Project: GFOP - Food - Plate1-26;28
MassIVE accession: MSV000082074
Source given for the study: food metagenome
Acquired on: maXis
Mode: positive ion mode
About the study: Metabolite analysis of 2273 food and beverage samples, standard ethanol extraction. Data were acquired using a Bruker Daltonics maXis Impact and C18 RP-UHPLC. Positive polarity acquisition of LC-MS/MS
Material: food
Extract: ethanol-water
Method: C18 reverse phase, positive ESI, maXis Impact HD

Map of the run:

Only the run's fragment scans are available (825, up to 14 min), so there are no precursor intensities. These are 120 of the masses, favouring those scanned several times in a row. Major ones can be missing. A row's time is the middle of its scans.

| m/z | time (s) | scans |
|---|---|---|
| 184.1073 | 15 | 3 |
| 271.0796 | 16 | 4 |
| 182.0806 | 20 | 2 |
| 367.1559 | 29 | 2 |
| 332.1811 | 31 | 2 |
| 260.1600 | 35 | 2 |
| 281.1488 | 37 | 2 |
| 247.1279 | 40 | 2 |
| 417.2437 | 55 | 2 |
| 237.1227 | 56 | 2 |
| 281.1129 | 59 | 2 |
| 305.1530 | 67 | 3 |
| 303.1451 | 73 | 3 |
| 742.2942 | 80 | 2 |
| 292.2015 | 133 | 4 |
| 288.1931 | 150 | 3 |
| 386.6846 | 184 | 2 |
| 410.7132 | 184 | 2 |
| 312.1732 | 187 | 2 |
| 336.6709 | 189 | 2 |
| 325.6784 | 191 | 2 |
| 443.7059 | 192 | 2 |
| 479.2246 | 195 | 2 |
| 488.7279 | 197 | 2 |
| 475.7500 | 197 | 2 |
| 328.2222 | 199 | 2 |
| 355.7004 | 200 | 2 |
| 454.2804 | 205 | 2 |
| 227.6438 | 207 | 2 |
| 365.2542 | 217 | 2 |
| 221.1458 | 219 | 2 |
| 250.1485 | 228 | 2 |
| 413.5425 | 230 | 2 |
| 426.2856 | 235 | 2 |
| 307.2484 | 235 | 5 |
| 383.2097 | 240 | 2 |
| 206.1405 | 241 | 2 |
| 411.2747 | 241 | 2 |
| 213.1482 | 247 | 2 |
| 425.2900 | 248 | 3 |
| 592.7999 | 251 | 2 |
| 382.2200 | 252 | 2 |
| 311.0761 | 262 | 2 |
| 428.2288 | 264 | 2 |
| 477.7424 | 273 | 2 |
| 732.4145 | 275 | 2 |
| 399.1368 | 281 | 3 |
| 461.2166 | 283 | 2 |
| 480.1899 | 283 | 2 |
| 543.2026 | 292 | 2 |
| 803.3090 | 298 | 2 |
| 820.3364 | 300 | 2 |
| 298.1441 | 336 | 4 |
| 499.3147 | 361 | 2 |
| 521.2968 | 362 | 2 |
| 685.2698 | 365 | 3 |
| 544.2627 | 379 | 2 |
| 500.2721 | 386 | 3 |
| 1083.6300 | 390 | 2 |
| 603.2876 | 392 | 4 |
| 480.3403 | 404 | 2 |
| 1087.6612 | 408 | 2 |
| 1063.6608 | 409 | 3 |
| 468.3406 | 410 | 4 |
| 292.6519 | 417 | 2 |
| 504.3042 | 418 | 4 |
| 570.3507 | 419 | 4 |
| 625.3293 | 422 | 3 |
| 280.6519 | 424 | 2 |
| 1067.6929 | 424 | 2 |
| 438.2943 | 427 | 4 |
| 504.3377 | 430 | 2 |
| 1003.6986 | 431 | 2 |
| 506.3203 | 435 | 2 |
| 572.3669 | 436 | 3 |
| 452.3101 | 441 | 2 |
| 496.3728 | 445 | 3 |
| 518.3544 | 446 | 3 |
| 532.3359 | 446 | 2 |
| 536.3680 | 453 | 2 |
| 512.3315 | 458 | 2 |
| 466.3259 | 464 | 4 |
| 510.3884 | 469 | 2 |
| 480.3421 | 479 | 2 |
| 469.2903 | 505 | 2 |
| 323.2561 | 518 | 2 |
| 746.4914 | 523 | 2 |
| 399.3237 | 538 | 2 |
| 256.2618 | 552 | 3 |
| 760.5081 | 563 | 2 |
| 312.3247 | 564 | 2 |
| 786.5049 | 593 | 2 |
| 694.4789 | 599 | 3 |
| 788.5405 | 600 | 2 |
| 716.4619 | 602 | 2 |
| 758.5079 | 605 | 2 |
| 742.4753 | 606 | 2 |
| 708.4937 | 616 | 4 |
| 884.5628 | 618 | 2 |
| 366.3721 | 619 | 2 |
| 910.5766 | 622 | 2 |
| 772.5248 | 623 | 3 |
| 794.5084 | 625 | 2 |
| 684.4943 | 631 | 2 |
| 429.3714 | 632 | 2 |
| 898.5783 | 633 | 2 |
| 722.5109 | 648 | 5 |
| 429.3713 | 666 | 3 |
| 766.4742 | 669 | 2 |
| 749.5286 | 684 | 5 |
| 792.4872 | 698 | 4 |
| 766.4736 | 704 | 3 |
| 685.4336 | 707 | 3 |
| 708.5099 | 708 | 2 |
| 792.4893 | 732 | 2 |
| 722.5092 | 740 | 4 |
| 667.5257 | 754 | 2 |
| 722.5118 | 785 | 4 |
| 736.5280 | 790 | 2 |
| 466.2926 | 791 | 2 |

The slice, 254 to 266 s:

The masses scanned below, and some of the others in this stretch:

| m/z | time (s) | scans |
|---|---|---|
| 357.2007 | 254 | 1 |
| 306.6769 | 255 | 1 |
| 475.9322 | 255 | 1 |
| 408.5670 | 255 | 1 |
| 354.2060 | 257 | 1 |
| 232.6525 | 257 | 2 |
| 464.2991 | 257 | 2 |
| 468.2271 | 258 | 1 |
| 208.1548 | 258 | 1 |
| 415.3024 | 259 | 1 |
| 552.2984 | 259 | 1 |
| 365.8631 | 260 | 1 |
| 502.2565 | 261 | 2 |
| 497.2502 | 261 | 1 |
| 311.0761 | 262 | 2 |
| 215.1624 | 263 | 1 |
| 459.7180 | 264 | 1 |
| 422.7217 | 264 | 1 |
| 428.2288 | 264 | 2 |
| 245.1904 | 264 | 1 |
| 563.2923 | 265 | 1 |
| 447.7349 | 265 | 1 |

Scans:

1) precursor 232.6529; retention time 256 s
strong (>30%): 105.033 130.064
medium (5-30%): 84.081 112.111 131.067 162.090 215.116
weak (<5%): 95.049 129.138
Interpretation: No formula scored well. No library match.

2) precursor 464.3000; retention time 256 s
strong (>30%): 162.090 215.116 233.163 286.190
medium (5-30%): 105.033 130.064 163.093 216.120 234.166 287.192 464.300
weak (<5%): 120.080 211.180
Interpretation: C27H38N5O2+; most likely C27H37N5O2 as [M+H]+. No structure assigned. (p = 0.98)

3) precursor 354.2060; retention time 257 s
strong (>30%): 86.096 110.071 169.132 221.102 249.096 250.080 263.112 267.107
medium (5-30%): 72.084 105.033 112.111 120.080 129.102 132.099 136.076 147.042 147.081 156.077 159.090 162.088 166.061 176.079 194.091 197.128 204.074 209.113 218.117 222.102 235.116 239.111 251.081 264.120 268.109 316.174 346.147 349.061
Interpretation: Small ions: 129.102 C6H13N2O+, 120.080 C8H10N+, 112.111 C7H14N+, 86.096 C5H12N+. Often a marker: 86.096 (leucine or isoleucine immonium); isomers are possible. No formula scored well. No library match.

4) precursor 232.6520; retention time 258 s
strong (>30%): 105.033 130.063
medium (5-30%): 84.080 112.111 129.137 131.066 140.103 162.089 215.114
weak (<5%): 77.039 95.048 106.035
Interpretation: No formula scored well. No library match.

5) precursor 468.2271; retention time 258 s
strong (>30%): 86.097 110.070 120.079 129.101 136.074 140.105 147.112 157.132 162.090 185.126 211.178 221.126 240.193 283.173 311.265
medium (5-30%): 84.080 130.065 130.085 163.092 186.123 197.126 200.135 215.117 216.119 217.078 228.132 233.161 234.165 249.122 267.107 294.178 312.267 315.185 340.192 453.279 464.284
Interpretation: Small ions: 86.097 C5H12N+, 84.080 C5H10N+. Often a marker: 86.097 (leucine or isoleucine immonium), 84.080 (lysine or pipecolate immonium); isomers are possible. No formula scored well. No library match.

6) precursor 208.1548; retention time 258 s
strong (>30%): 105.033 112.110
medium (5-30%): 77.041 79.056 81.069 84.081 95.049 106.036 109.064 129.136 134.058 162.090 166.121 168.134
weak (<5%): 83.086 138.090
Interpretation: Formula candidates: C9H22NO4+, score 0.12. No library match.

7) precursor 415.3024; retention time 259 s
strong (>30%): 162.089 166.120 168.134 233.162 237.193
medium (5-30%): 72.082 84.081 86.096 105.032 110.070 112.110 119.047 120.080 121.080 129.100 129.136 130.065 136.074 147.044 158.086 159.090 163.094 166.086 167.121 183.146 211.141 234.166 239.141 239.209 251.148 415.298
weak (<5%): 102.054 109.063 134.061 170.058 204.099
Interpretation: Small ions: 129.136 C7H17N2+, 112.110 C7H14N+, 86.096 C5H12N+, 84.081 C5H10N+. Often a marker: 86.096 (leucine or isoleucine immonium); isomers are possible. No formula scored well. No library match.

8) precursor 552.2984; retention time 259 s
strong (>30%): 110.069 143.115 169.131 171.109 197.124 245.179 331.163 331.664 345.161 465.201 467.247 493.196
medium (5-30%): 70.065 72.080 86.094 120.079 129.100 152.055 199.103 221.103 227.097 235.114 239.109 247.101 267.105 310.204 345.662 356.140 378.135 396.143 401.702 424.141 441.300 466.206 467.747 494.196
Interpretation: Small ions: 86.094 C5H12N+, 72.080 C4H10N+, 70.065 C4H8N+. Often a marker: 86.094 (leucine or isoleucine immonium), 70.065 (proline immonium); isomers are possible. No formula scored well. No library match.

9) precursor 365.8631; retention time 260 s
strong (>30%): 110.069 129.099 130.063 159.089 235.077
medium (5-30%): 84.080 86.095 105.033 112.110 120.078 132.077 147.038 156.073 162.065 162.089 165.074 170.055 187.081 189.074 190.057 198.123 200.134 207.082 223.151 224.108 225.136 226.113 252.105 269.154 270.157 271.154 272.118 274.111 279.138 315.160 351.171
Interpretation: Small ions: 112.110 C7H14N+, 86.095 C5H12N+, 84.080 C5H10N+. Often a marker: 86.095 (leucine or isoleucine immonium), 84.080 (lysine or pipecolate immonium); isomers are possible. No formula scored well. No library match.

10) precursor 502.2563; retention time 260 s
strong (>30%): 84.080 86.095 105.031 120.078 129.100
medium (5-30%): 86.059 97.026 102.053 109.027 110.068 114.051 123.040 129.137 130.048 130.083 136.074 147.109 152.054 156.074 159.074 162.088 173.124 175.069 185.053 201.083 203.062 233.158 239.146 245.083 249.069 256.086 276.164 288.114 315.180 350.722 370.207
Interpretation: Comes out with scan 2, and together they fit one molecule, C27H37N5O2, as [M+H]+ there and [M+K]+ here. The ion is then C27H37KN5O2+.

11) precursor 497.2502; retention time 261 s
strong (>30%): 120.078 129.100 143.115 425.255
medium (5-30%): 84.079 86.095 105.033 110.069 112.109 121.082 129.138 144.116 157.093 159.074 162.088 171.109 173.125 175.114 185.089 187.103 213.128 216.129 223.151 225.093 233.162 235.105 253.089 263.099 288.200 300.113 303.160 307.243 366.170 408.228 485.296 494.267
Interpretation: Small ions: 129.138 C7H17N2+, 86.095 C5H12N+, 84.079 C5H10N+. Often a marker: 86.095 (leucine or isoleucine immonium); isomers are possible. No formula scored well. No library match.

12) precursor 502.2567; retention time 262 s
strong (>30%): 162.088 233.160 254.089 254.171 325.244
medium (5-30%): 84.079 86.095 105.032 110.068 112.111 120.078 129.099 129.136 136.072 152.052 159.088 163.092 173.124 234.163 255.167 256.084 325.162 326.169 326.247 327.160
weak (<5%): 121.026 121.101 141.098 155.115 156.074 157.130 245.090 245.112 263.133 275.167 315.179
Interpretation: Comes out with scan 2, and the two masses fit one molecule, C27H37N5O2, as [M+H]+ there and [M+K]+ here. From this scan alone: Small ions: 129.136 C7H17N2+, 112.111 C7H14N+, 86.095 C5H12N+, 84.079 C5H10N+. No formula scored well. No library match.

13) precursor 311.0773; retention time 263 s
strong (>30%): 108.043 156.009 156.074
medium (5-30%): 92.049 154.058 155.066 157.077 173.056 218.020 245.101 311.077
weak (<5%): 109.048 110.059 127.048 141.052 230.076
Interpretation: [M+H]+ of C12H14N4O4S, probably Sulfadimethoxine, COc1cc(NS(=O)(=O)c2ccc(N)cc2)nc(OC)n1. (p = 0.79).
Chance of each structure for C12H14N4O4S [M+H]+: 0.79 Sulfadimethoxine, COc1cc(NS(=O)(=O)c2ccc(N)cc2)nc(OC)n1 | 0.09 sulphamoprine, COc1cc(OC)nc(NS(=O)(=O)c2ccc(N)cc2)n1 | 0.05 Sulfadoxine, COc1ncnc(NS(=O)(=O)c2ccc(N)cc2)c1OC | 0.07 none of these

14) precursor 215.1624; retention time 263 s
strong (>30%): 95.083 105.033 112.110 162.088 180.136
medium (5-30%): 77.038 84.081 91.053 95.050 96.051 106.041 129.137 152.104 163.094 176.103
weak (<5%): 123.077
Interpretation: No formula scored well. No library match.

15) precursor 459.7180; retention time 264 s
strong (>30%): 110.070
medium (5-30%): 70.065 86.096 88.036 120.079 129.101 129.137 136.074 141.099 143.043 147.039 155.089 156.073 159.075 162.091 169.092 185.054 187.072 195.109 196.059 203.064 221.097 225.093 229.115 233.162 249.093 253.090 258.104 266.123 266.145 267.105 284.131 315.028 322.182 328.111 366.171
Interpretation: Small ions: 129.137 C7H17N2+, 86.096 C5H12N+, 70.065 C4H8N+. Often a marker: 86.096 (leucine or isoleucine immonium); isomers are possible. No formula scored well. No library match.

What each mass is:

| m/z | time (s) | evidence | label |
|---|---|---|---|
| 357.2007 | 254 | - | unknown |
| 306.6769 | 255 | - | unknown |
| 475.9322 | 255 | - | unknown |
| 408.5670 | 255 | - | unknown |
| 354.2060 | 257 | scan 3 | unknown |
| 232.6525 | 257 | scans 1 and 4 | unknown |
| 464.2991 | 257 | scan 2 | probably C27H37N5O2 [M+H]+ |
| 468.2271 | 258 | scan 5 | unknown |
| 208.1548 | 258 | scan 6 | unknown |
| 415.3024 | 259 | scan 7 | unknown |
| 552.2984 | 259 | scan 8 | unknown |
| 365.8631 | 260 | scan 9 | unknown |
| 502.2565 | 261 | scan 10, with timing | probably [M+K]+ of the molecule that gives 464.2991 (C27H37N5O2) |
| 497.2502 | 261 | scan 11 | unknown |
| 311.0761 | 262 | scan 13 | likely Sulfadimethoxine, C12H14N4O4S [M+H]+, often an added standard |
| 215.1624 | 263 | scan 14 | unknown |
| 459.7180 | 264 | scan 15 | unknown |
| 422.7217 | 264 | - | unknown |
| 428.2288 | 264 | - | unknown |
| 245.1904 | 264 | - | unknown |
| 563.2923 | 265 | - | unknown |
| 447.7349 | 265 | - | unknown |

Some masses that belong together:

- At 257 s, 2 masses probably come from one molecule, C27H37N5O2: 464.2991 [M+H]+ and 502.2565 [M+K]+.